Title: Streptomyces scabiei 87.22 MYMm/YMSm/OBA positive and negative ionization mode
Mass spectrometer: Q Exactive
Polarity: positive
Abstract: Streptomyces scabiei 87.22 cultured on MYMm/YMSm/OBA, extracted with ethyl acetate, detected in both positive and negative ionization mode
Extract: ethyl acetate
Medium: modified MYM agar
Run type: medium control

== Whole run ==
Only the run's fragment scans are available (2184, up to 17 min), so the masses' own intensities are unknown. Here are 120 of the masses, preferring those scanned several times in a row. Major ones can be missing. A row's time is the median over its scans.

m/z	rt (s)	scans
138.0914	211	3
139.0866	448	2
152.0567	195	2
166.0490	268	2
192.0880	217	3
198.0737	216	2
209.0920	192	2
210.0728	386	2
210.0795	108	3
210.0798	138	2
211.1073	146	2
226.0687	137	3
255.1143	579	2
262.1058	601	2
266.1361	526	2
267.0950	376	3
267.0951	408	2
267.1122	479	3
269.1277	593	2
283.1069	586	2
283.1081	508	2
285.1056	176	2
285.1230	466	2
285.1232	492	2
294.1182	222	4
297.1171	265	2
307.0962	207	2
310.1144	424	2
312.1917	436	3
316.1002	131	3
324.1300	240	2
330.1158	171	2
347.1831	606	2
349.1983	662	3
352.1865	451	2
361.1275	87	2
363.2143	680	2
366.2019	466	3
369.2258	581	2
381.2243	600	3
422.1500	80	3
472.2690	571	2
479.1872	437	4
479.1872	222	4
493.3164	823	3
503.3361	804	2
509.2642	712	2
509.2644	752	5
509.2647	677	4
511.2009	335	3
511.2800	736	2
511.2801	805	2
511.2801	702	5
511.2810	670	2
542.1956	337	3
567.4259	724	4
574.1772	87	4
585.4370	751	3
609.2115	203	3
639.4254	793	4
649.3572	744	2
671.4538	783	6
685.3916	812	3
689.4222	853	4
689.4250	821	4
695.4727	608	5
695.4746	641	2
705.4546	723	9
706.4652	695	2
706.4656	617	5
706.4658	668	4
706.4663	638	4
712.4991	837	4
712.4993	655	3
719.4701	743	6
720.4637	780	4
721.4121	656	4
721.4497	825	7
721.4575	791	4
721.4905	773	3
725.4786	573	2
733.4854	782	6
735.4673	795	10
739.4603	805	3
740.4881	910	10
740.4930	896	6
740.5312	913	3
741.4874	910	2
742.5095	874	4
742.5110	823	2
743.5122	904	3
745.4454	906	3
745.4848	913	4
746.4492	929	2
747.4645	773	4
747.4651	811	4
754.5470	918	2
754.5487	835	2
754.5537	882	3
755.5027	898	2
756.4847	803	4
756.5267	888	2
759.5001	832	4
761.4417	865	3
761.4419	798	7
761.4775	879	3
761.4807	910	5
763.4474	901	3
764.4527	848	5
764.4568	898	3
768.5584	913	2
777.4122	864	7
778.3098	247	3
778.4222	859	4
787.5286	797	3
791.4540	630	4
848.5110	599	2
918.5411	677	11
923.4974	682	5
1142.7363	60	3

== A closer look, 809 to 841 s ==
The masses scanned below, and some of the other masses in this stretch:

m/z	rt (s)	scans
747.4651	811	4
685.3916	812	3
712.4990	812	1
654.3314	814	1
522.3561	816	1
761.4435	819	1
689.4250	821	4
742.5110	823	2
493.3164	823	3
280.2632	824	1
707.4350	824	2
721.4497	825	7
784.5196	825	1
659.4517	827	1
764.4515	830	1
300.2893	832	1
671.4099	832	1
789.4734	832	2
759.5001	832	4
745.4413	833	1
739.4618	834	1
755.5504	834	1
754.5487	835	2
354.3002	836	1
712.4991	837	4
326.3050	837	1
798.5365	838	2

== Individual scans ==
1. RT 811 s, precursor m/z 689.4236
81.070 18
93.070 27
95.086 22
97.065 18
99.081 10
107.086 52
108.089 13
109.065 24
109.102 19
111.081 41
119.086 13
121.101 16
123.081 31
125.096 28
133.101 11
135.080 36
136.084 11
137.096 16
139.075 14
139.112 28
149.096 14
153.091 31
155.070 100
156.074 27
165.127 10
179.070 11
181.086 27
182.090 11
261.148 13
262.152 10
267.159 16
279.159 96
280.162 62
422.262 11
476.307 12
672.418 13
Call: Small ions: 165.127 C11H17O+, 155.070 C8H11O3+, 149.096 C10H13O+, 139.112 C9H15O+, 137.096 C9H13O+, 135.080 C9H11O+, 133.101 C10H13+, 125.096 C8H13O+, 123.081 C8H11O+, 121.101 C9H13+, 119.086 C9H11+, 111.081 C7H11O+, 109.102 C8H13+, 109.065 C7H9O+, 107.086 C8H11+, 99.081 C6H11O+, 97.065 C6H9O+, 95.086 C7H11+, 93.070 C7H9+, 81.070 C6H9+.

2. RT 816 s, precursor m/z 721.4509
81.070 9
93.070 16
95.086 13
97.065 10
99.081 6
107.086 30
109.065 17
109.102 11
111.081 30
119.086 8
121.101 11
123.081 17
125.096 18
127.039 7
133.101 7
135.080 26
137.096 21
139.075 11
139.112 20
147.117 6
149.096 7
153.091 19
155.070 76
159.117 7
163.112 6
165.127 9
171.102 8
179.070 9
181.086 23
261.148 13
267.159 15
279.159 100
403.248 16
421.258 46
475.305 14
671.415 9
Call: Best ion formula, uncertain: C40H65O11+. Confidence 0.68.
Peak formulas, by exact mass:
m/z 671.415 C39H59O9+
m/z 475.305 C28H43O6+
m/z 421.258 C24H37O6+
m/z 403.248 C24H35O5+
m/z 279.159 C16H23O4+
m/z 267.159 C15H23O4+
m/z 261.148 C16H21O3+
m/z 181.086 C10H13O3+
m/z 179.070 C10H11O3+
m/z 171.102 C9H15O3+
m/z 165.127 C11H17O+
m/z 163.112 C11H15O+
m/z 159.117 C12H15+
m/z 155.070 C8H11O3+
m/z 153.091 C9H13O2+
m/z 149.096 C10H13O+
m/z 147.117 C11H15+
m/z 139.112 C9H15O+
m/z 139.075 C8H11O2+
m/z 137.096 C9H13O+
m/z 135.080 C9H11O+
m/z 133.101 C10H13+
m/z 127.039 C6H7O3+
m/z 125.096 C8H13O+
m/z 123.081 C8H11O+
m/z 121.101 C9H13+
m/z 119.086 C9H11+
m/z 111.081 C7H11O+
m/z 109.102 C8H13+
m/z 109.065 C7H9O+
m/z 107.086 C8H11+
m/z 99.081 C6H11O+
m/z 97.065 C6H9O+
m/z 95.086 C7H11+
m/z 93.070 C7H9+
m/z 81.070 C6H9+

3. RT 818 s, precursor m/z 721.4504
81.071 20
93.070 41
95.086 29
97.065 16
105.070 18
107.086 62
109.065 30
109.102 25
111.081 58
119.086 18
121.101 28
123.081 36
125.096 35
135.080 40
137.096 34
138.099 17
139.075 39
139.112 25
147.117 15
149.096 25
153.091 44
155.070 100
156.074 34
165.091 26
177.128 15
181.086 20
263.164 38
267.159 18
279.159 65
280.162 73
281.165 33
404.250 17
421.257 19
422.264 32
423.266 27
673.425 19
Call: Small ions: 155.070 C8H11O3+, 153.091 C9H13O2+, 149.096 C10H13O+, 147.117 C11H15+, 139.112 C9H15O+, 137.096 C9H13O+, 135.080 C9H11O+, 125.096 C8H13O+, 123.081 C8H11O+, 121.101 C9H13+, 119.086 C9H11+, 111.081 C7H11O+, 109.102 C8H13+, 109.065 C7H9O+, 107.086 C8H11+, 105.070 C8H9+, 97.065 C6H9O+, 95.086 C7H11+, 93.070 C7H9+.

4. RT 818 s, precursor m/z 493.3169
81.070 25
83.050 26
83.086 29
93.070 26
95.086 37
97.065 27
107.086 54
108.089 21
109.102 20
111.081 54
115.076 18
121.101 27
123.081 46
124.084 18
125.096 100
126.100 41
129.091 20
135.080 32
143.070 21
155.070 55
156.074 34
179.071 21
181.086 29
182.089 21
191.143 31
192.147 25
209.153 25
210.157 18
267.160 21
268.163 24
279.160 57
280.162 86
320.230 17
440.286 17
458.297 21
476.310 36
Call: Small ions: 155.070 C8H11O3+, 143.070 C7H11O3+, 135.080 C9H11O+, 129.091 C7H13O2+, 125.096 C8H13O+, 123.081 C8H11O+, 121.101 C9H13+, 115.076 C6H11O2+, 111.081 C7H11O+, 109.102 C8H13+, 107.086 C8H11+, 97.065 C6H9O+, 95.086 C7H11+, 93.070 C7H9+, 83.086 C6H11+, 83.050 C5H7O+, 81.070 C6H9+.

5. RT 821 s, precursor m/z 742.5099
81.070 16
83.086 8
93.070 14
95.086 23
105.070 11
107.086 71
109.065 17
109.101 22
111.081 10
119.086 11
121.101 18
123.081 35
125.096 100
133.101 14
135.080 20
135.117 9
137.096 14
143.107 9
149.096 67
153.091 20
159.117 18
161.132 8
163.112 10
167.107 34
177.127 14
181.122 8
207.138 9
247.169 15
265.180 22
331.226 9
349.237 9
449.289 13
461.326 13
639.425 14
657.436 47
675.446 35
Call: [M+NH4]+ of C40H68O11; best candidate, uncertain: Nigericin, COC1CC(CC2CCC(C)C(C(C)C(=O)O)O2)OC2(OC(C)(C3CCC(C)(C4OC(C5OC(O)(CO)C(C)CC5C)CC4C)O3)CC2C)C1C. Confidence 0.53.
Chance of each structure for C40H68O11 [M+NH4]+:
Nigericin, COC1CC(CC2CCC(C)C(C(C)C(=O)O)O2)OC2(OC(C)(C3CCC(C)(C4OC(C5OC(O)(CO)C(C)CC5C)CC4C)O3)CC2C)C1C: 0.53
Abierixin, COC1CC(CC(O)CCC(C)C=C(C)C(=O)O)OC2(OC(C)(C3CCC(C)(C4OC(C5OC(O)(CO)C(C)CC5C)CC4C)O3)CC2C)C1C: 0.12
CC1CC(C)C(O)(CO)OC1C1CC(C)C(C2(C)CCC(C3(C)CC(C)C4(OC(CC5CCC(C)C(C(C)C(=O)O)O5)CC(CO)C4C)O3)O2)O1: 0.04
not listed: 0.31
Peak formulas, by exact mass:
m/z 675.446 C39H63O9+
m/z 657.436 C39H61O8+
m/z 639.425 C39H59O7+
m/z 461.326 C28H45O5+
m/z 449.289 C26H41O6+
m/z 349.237 C21H33O4+
m/z 265.180 C16H25O3+
m/z 247.169 C16H23O2+
m/z 207.138 C13H19O2+
m/z 181.122 C11H17O2+
m/z 177.127 C12H17O+
m/z 167.107 C10H15O2+
m/z 163.112 C11H15O+
m/z 161.132 C12H17+
m/z 159.117 C12H15+
m/z 153.091 C9H13O2+
m/z 149.096 C10H13O+
m/z 143.107 C8H15O2+
m/z 137.096 C9H13O+
m/z 135.117 C10H15+
m/z 135.080 C9H11O+
m/z 133.101 C10H13+
m/z 125.096 C8H13O+
m/z 123.081 C8H11O+
m/z 121.101 C9H13+
m/z 119.086 C9H11+
m/z 111.081 C7H11O+
m/z 109.101 C8H13+
m/z 109.065 C7H9O+
m/z 107.086 C8H11+
m/z 105.070 C8H9+
m/z 95.086 C7H11+
m/z 93.070 C7H9+
m/z 83.086 C6H11+
m/z 81.070 C6H9+

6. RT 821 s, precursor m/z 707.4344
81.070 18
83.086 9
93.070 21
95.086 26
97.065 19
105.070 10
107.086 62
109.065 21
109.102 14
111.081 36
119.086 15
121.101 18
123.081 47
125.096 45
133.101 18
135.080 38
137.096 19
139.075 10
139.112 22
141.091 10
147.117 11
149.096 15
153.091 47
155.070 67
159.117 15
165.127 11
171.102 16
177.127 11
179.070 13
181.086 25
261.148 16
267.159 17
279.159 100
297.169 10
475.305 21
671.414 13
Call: Losses from the precursor: 2 H2O to 671.414. Small ions: 171.102 C9H15O3+, 165.127 C11H17O+, 159.117 C12H15+, 155.070 C8H11O3+, 149.096 C10H13O+, 147.117 C11H15+, 141.091 C8H13O2+, 139.112 C9H15O+, 137.096 C9H13O+, 135.080 C9H11O+, 133.101 C10H13+, 125.096 C8H13O+, 123.081 C8H11O+, 121.101 C9H13+, 119.086 C9H11+, 111.081 C7H11O+, 109.102 C8H13+, 109.065 C7H9O+, 107.086 C8H11+, 105.070 C8H9+, 97.065 C6H9O+, 95.086 C7H11+, 93.070 C7H9+, 83.086 C6H11+, 81.070 C6H9+. Ranked ion formulas (unconfirmed): C39H63O11+, score 0.10; C37H64NaO11+, score 0.09.

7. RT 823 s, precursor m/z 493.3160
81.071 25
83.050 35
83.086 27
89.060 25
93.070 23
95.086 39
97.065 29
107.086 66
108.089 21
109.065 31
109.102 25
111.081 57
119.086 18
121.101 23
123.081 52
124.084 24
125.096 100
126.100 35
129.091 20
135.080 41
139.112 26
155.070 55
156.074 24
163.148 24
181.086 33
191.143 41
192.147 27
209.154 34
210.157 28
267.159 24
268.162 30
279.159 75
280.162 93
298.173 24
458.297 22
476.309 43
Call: Small ions: 163.148 C12H19+, 155.070 C8H11O3+, 139.112 C9H15O+, 135.080 C9H11O+, 129.091 C7H13O2+, 125.096 C8H13O+, 123.081 C8H11O+, 121.101 C9H13+, 119.086 C9H11+, 111.081 C7H11O+, 109.102 C8H13+, 109.065 C7H9O+, 107.086 C8H11+, 97.065 C6H9O+, 95.086 C7H11+, 93.070 C7H9+, 89.060 C4H9O2+, 83.050 C5H7O+. Often a marker: 89.060 (polyethylene glycol unit); isomers are possible.

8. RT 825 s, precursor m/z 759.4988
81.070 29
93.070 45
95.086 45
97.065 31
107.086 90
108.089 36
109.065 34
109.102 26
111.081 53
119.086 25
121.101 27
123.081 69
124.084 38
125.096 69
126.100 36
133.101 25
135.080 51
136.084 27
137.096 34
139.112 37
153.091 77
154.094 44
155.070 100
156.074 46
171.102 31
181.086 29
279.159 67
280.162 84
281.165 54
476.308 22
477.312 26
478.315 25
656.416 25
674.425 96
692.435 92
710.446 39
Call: C39H71N2O12+; most likely C39H67NO12 as [M+NH4]+. No structure assigned. Confidence 0.79.
Peak formulas, by exact mass:
m/z 674.425 C35H62O12+•
m/z 656.416 C38H58NO8+
m/z 281.165 C18H21N2O+
m/z 279.159 C16H23O4+
m/z 181.086 C10H13O3+
m/z 171.102 C9H15O3+
m/z 155.070 C8H11O3+
m/z 153.091 C9H13O2+
m/z 139.112 C9H15O+
m/z 137.096 C9H13O+
m/z 135.080 C9H11O+
m/z 133.101 C10H13+
m/z 125.096 C8H13O+
m/z 123.081 C8H11O+
m/z 121.101 C9H13+
m/z 119.086 C9H11+
m/z 111.081 C7H11O+
m/z 109.102 C8H13+
m/z 109.065 C7H9O+
m/z 107.086 C8H11+
m/z 97.065 C6H9O+
m/z 95.086 C7H11+
m/z 93.070 C7H9+
m/z 81.070 C6H9+

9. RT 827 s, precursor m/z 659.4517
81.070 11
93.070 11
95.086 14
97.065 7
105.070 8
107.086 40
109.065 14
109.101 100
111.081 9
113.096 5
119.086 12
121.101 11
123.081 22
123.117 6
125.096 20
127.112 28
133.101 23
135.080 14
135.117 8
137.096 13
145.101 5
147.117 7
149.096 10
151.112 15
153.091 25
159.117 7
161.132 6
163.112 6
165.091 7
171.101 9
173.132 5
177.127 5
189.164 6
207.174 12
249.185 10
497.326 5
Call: [M+H]+ of C39H62O8; best candidate, uncertain: C=CC=CCCC1OC2CCC3(C)OC4C(O)CC5(C)OC(CCC=C(C)C(C)=CCO)C(C)CC5OC4CC3OC2CCC1(C)O. Confidence 0.58.
Chance of each structure for C39H62O8 [M+H]+:
C=CC=CCCC1OC2CCC3(C)OC4C(O)CC5(C)OC(CCC=C(C)C(C)=CCO)C(C)CC5OC4CC3OC2CCC1(C)O: 0.58
not listed: 0.42
Peak formulas, by exact mass:
m/z 497.326 C31H45O5+
m/z 249.185 C16H25O2+
m/z 207.174 C14H23O+
m/z 189.164 C14H21+
m/z 177.127 C12H17O+
m/z 173.132 C13H17+
m/z 171.101 C9H15O3+
m/z 165.091 C10H13O2+
m/z 163.112 C11H15O+
m/z 161.132 C12H17+
m/z 159.117 C12H15+
m/z 153.091 C9H13O2+
m/z 151.112 C10H15O+
m/z 149.096 C10H13O+
m/z 147.117 C11H15+
m/z 145.101 C11H13+
m/z 137.096 C9H13O+
m/z 135.117 C10H15+
m/z 135.080 C9H11O+
m/z 133.101 C10H13+
m/z 127.112 C8H15O+
m/z 125.096 C8H13O+
m/z 123.117 C9H15+
m/z 123.081 C8H11O+
m/z 121.101 C9H13+
m/z 119.086 C9H11+
m/z 113.096 C7H13O+
m/z 111.081 C7H11O+
m/z 109.101 C8H13+
m/z 109.065 C7H9O+
m/z 107.086 C8H11+
m/z 105.070 C8H9+
m/z 97.065 C6H9O+
m/z 95.086 C7H11+
m/z 93.070 C7H9+
m/z 81.070 C6H9+

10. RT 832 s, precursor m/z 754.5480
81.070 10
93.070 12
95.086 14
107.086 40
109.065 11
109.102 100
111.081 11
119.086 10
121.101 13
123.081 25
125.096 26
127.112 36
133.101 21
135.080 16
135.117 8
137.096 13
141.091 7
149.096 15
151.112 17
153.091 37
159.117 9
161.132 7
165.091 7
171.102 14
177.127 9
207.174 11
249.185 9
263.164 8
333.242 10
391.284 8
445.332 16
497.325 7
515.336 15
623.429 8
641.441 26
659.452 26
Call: Best ion formula, uncertain: C42H76NO10+. Confidence 0.59.
Peak formulas, by exact mass:
m/z 659.452 C39H63O8+
m/z 641.441 C39H61O7+
m/z 445.332 C28H45O4+
m/z 391.284 C24H39O4+
m/z 333.242 C21H33O3+
m/z 263.164 C16H23O3+
m/z 249.185 C16H25O2+
m/z 207.174 C14H23O+
m/z 177.127 C12H17O+
m/z 171.102 C9H15O3+
m/z 165.091 C10H13O2+
m/z 161.132 C12H17+
m/z 159.117 C12H15+
m/z 153.091 C9H13O2+
m/z 151.112 C10H15O+
m/z 149.096 C10H13O+
m/z 141.091 C8H13O2+
m/z 137.096 C9H13O+
m/z 135.117 C10H15+
m/z 135.080 C9H11O+
m/z 133.101 C10H13+
m/z 127.112 C8H15O+
m/z 125.096 C8H13O+
m/z 123.081 C8H11O+
m/z 121.101 C9H13+
m/z 119.086 C9H11+
m/z 111.081 C7H11O+
m/z 109.102 C8H13+
m/z 109.065 C7H9O+
m/z 107.086 C8H11+
m/z 95.086 C7H11+
m/z 93.070 C7H9+
m/z 81.070 C6H9+

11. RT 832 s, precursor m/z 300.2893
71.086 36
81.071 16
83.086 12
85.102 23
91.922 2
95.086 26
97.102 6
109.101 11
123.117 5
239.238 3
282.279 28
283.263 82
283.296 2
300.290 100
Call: [M+H]+ of C18H37NO2; probably Palmitoylethanolamide, CCCCCCCCCCCCCCCC(=O)NCCO or a near isomer. Confidence 0.75. Class: Organonitrogen compounds.
Peak formulas, by exact mass:
m/z 300.290 precursor
m/z 283.263 C18H35O2+ (NH3 lost)
m/z 282.279 C18H36NO+ (H2O lost)
m/z 123.117 C9H15+
m/z 109.101 C8H13+
m/z 97.102 C7H13+
m/z 95.086 C7H11+
m/z 85.102 C6H13+
m/z 83.086 C6H11+
m/z 81.071 C6H9+
m/z 71.086 C5H11+

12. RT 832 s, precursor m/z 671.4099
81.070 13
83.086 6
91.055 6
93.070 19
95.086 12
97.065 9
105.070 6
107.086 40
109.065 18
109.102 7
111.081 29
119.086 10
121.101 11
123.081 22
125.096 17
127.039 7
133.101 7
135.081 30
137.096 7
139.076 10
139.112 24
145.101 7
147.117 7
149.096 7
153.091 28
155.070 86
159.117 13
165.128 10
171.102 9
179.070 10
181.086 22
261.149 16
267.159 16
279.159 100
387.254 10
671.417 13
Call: Small ions: 171.102 C9H15O3+, 165.128 C11H17O+, 159.117 C12H15+, 155.070 C8H11O3+, 149.096 C10H13O+, 147.117 C11H15+, 145.101 C11H13+, 139.112 C9H15O+, 139.076 C8H11O2+, 137.096 C9H13O+, 135.081 C9H11O+, 133.101 C10H13+, 127.039 C6H7O3+, 125.096 C8H13O+, 123.081 C8H11O+, 121.101 C9H13+, 119.086 C9H11+, 111.081 C7H11O+, 109.102 C8H13+, 109.065 C7H9O+, 107.086 C8H11+, 105.070 C8H9+, 97.065 C6H9O+, 95.086 C7H11+, 93.070 C7H9+, 91.055 C7H7+, 83.086 C6H11+, 81.070 C6H9+. Ranked ion formulas (unconfirmed): C46H55O4+, score 0.49.

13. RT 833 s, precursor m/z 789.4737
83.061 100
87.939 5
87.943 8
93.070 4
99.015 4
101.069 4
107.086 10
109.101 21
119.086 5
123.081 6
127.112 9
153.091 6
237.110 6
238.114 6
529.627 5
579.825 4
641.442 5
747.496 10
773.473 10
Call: Small ions: 153.091 C9H13O2+, 127.112 C8H15O+, 123.081 C8H11O+, 109.101 C8H13+, 107.086 C8H11+, 83.061 C4H7N2+.

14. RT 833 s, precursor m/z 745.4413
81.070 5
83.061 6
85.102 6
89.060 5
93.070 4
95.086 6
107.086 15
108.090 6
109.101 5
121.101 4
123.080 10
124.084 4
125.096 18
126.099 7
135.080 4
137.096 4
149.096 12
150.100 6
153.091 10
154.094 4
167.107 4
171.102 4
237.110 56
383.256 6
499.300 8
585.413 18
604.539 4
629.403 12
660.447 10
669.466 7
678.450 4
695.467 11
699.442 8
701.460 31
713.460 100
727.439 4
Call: Small ions: 153.091 C9H13O2+, 149.096 C10H13O+, 125.096 C8H13O+, 123.080 C8H11O+, 107.086 C8H11+, 95.086 C7H11+, 89.060 C4H9O2+, 85.102 C6H13+.

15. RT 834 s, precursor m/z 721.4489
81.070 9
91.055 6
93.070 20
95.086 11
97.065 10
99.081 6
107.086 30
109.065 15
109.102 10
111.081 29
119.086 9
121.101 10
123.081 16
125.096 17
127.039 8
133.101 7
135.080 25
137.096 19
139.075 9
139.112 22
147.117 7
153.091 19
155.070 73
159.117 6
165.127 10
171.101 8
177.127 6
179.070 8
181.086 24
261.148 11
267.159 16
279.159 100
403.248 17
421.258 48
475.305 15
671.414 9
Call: Best ion formula, uncertain: C40H65O11+. Confidence 0.68.
Peak formulas, by exact mass:
m/z 475.305 C28H43O6+
m/z 421.258 C24H37O6+
m/z 403.248 C24H35O5+
m/z 279.159 C16H23O4+
m/z 267.159 C15H23O4+
m/z 261.148 C16H21O3+
m/z 181.086 C10H13O3+
m/z 179.070 C10H11O3+
m/z 177.127 C12H17O+
m/z 171.101 C9H15O3+
m/z 165.127 C11H17O+
m/z 159.117 C12H15+
m/z 155.070 C8H11O3+
m/z 153.091 C9H13O2+
m/z 147.117 C11H15+
m/z 139.112 C9H15O+
m/z 139.075 C8H11O2+
m/z 137.096 C9H13O+
m/z 135.080 C9H11O+
m/z 133.101 C10H13+
m/z 127.039 C6H7O3+
m/z 125.096 C8H13O+
m/z 123.081 C8H11O+
m/z 121.101 C9H13+
m/z 119.086 C9H11+
m/z 111.081 C7H11O+
m/z 109.102 C8H13+
m/z 109.065 C7H9O+
m/z 107.086 C8H11+
m/z 99.081 C6H11O+
m/z 97.065 C6H9O+
m/z 95.086 C7H11+
m/z 93.070 C7H9+
m/z 91.055 C7H7+
m/z 81.070 C6H9+

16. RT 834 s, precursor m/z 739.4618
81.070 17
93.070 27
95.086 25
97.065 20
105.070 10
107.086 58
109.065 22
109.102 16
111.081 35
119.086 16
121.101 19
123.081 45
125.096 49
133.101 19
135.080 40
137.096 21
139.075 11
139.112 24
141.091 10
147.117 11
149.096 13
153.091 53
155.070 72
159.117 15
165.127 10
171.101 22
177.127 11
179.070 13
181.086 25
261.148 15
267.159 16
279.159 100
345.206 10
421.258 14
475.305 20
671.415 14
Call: C40H67O12+; most likely C40H66O12 as [M+H]+. No structure assigned. Confidence 0.77.
Peak formulas, by exact mass:
m/z 671.415 C39H59O9+
m/z 475.305 C28H43O6+
m/z 421.258 C24H37O6+
m/z 345.206 C21H29O4+
m/z 279.159 C16H23O4+
m/z 267.159 C15H23O4+
m/z 261.148 C16H21O3+
m/z 181.086 C10H13O3+
m/z 179.070 C10H11O3+
m/z 177.127 C12H17O+
m/z 171.101 C9H15O3+
m/z 165.127 C11H17O+
m/z 159.117 C12H15+
m/z 155.070 C8H11O3+
m/z 153.091 C9H13O2+
m/z 149.096 C10H13O+
m/z 147.117 C11H15+
m/z 141.091 C8H13O2+
m/z 139.112 C9H15O+
m/z 139.075 C8H11O2+
m/z 137.096 C9H13O+
m/z 135.080 C9H11O+
m/z 133.101 C10H13+
m/z 125.096 C8H13O+
m/z 123.081 C8H11O+
m/z 121.101 C9H13+
m/z 119.086 C9H11+
m/z 111.081 C7H11O+
m/z 109.102 C8H13+
m/z 109.065 C7H9O+
m/z 107.086 C8H11+
m/z 105.070 C8H9+
m/z 97.065 C6H9O+
m/z 95.086 C7H11+
m/z 93.070 C7H9+
m/z 81.070 C6H9+

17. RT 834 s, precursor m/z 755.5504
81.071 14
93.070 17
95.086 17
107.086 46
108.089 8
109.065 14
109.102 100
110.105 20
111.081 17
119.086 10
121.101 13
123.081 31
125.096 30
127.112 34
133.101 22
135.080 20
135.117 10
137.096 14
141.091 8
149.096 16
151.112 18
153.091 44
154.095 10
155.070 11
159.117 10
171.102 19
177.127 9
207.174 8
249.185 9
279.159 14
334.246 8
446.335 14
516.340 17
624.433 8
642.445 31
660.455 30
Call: Small ions: 171.102 C9H15O3+, 159.117 C12H15+, 155.070 C8H11O3+, 151.112 C10H15O+, 149.096 C10H13O+, 141.091 C8H13O2+, 137.096 C9H13O+, 135.117 C10H15+, 135.080 C9H11O+, 133.101 C10H13+, 127.112 C8H15O+, 125.096 C8H13O+, 123.081 C8H11O+, 121.101 C9H13+, 119.086 C9H11+, 111.081 C7H11O+, 109.102 C8H13+, 109.065 C7H9O+, 107.086 C8H11+, 95.086 C7H11+, 93.070 C7H9+, 81.071 C6H9+.

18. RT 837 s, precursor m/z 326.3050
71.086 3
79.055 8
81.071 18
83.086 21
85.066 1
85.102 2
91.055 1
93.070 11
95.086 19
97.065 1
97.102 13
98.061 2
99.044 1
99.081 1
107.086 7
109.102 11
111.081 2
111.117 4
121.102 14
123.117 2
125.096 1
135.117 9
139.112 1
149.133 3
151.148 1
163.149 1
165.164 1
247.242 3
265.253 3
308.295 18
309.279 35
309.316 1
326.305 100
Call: A weak lead: NAE 18:1, C20H39NO2, [M+H]+. Confidence 0.53.
Peak formulas, by exact mass:
m/z 326.305 precursor
m/z 309.279 C20H37O2+ (NH3 lost)
m/z 308.295 C20H38NO+ (H2O lost)
m/z 265.253 C18H33O+ (C2H7NO lost)
m/z 247.242 C18H31+
m/z 163.149 C12H19+
m/z 149.133 C11H17+
m/z 135.117 C10H15+
m/z 123.117 C9H15+
m/z 121.102 C9H13+
m/z 111.117 C8H15+
m/z 111.081 C7H11O+
m/z 109.102 C8H13+
m/z 107.086 C8H11+
m/z 98.061 C5H8NO+
m/z 97.102 C7H13+
m/z 97.065 C6H9O+
m/z 95.086 C7H11+
m/z 93.070 C7H9+
m/z 85.102 C6H13+
m/z 83.086 C6H11+
m/z 81.071 C6H9+
m/z 79.055 C6H7+
m/z 71.086 C5H11+

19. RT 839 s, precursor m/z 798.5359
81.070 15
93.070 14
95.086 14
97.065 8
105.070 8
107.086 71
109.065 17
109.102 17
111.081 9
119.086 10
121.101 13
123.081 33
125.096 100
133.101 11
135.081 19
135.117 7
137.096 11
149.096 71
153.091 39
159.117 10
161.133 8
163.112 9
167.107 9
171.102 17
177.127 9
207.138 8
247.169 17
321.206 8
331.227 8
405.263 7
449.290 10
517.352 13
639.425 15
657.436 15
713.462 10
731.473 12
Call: [M+NH4]+ of C43H72O12; a weak lead is COC(=O)C(C)C1OC(CC2CC(OC)C(C)C3(O2)OC(C)(C2CCC(C)(C4OC(C5OC(O)(COC(C)=O)C(C)CC5C)CC4C)O2)CC3C)CCC1C or something close to it. Confidence 0.51.
Chance of each structure for C43H72O12 [M+NH4]+:
COC(=O)C(C)C1OC(CC2CC(OC)C(C)C3(O2)OC(C)(C2CCC(C)(C4OC(C5OC(O)(COC(C)=O)C(C)CC5C)CC4C)O2)CC3C)CCC1C: 0.13
COC1CC(CC2CCC(C)C(C(C)C(=O)O)O2)OC2(OC(C)(C3CCC(C)(C4OC(C5OC(COC(C)=O)(OC)C(C)CC5C)CC4C)O3)CC2C)C1C (in silico): 0.03
not listed: 0.84
Peak formulas, by exact mass:
m/z 731.473 C42H67O10+
m/z 713.462 C42H65O9+
m/z 517.352 C31H49O6+
m/z 449.290 C26H41O6+
m/z 405.263 C24H37O5+
m/z 331.227 C21H31O3+
m/z 321.206 C19H29O4+
m/z 247.169 C16H23O2+
m/z 207.138 C13H19O2+
m/z 177.127 C12H17O+
m/z 171.102 C9H15O3+
m/z 167.107 C10H15O2+
m/z 163.112 C11H15O+
m/z 161.133 C12H17+
m/z 159.117 C12H15+
m/z 153.091 C9H13O2+
m/z 149.096 C10H13O+
m/z 137.096 C9H13O+
m/z 135.117 C10H15+
m/z 135.081 C9H11O+
m/z 133.101 C10H13+
m/z 125.096 C8H13O+
m/z 123.081 C8H11O+
m/z 121.101 C9H13+
m/z 119.086 C9H11+
m/z 111.081 C7H11O+
m/z 109.102 C8H13+
m/z 109.065 C7H9O+
m/z 107.086 C8H11+
m/z 105.070 C8H9+
m/z 97.065 C6H9O+
m/z 95.086 C7H11+
m/z 93.070 C7H9+
m/z 81.070 C6H9+

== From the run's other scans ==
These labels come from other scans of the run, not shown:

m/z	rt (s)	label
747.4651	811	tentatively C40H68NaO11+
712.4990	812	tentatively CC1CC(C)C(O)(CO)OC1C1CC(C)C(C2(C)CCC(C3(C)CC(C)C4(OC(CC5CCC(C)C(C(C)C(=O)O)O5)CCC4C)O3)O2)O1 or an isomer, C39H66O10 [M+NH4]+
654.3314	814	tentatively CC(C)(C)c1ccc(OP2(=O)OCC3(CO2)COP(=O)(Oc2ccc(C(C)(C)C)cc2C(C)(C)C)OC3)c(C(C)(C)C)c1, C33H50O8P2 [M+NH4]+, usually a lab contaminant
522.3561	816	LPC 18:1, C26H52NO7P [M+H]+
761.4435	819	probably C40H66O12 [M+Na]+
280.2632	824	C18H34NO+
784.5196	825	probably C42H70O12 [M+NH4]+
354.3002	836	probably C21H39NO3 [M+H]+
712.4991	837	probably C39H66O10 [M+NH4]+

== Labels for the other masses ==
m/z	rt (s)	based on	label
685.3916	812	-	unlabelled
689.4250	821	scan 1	unlabelled
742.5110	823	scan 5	tentatively Nigericin, C40H68O11 [M+NH4]+
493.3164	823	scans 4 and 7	unlabelled
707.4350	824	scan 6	unlabelled
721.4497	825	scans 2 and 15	tentatively C40H65O11+
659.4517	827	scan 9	tentatively C=CC=CCCC1OC2CCC3(C)OC4C(O)CC5(C)OC(CCC=C(C)C(C)=CCO)C(C)CC5OC4CC3OC2CCC1(C)O, C39H62O8 [M+H]+
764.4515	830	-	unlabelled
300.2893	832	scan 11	likely Palmitoylethanolamide or an isomer, C18H37NO2 [M+H]+
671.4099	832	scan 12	unlabelled
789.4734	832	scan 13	unlabelled
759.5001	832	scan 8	probably C39H67NO12 [M+NH4]+
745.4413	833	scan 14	unlabelled
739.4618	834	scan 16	probably C40H66O12 [M+H]+
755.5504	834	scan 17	unlabelled
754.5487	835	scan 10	tentatively C42H76NO10+
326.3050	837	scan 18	tentatively NAE 18:1, C20H39NO2 [M+H]+
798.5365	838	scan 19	tentatively COC(=O)C(C)C1OC(CC2CC(OC)C(C)C3(O2)OC(C)(C2CCC(C)(C4OC(C5OC(O)(COC(C)=O)C(C)CC5C)CC4C)O2)CC3C)CCC1C or an isomer, C43H72O12 [M+NH4]+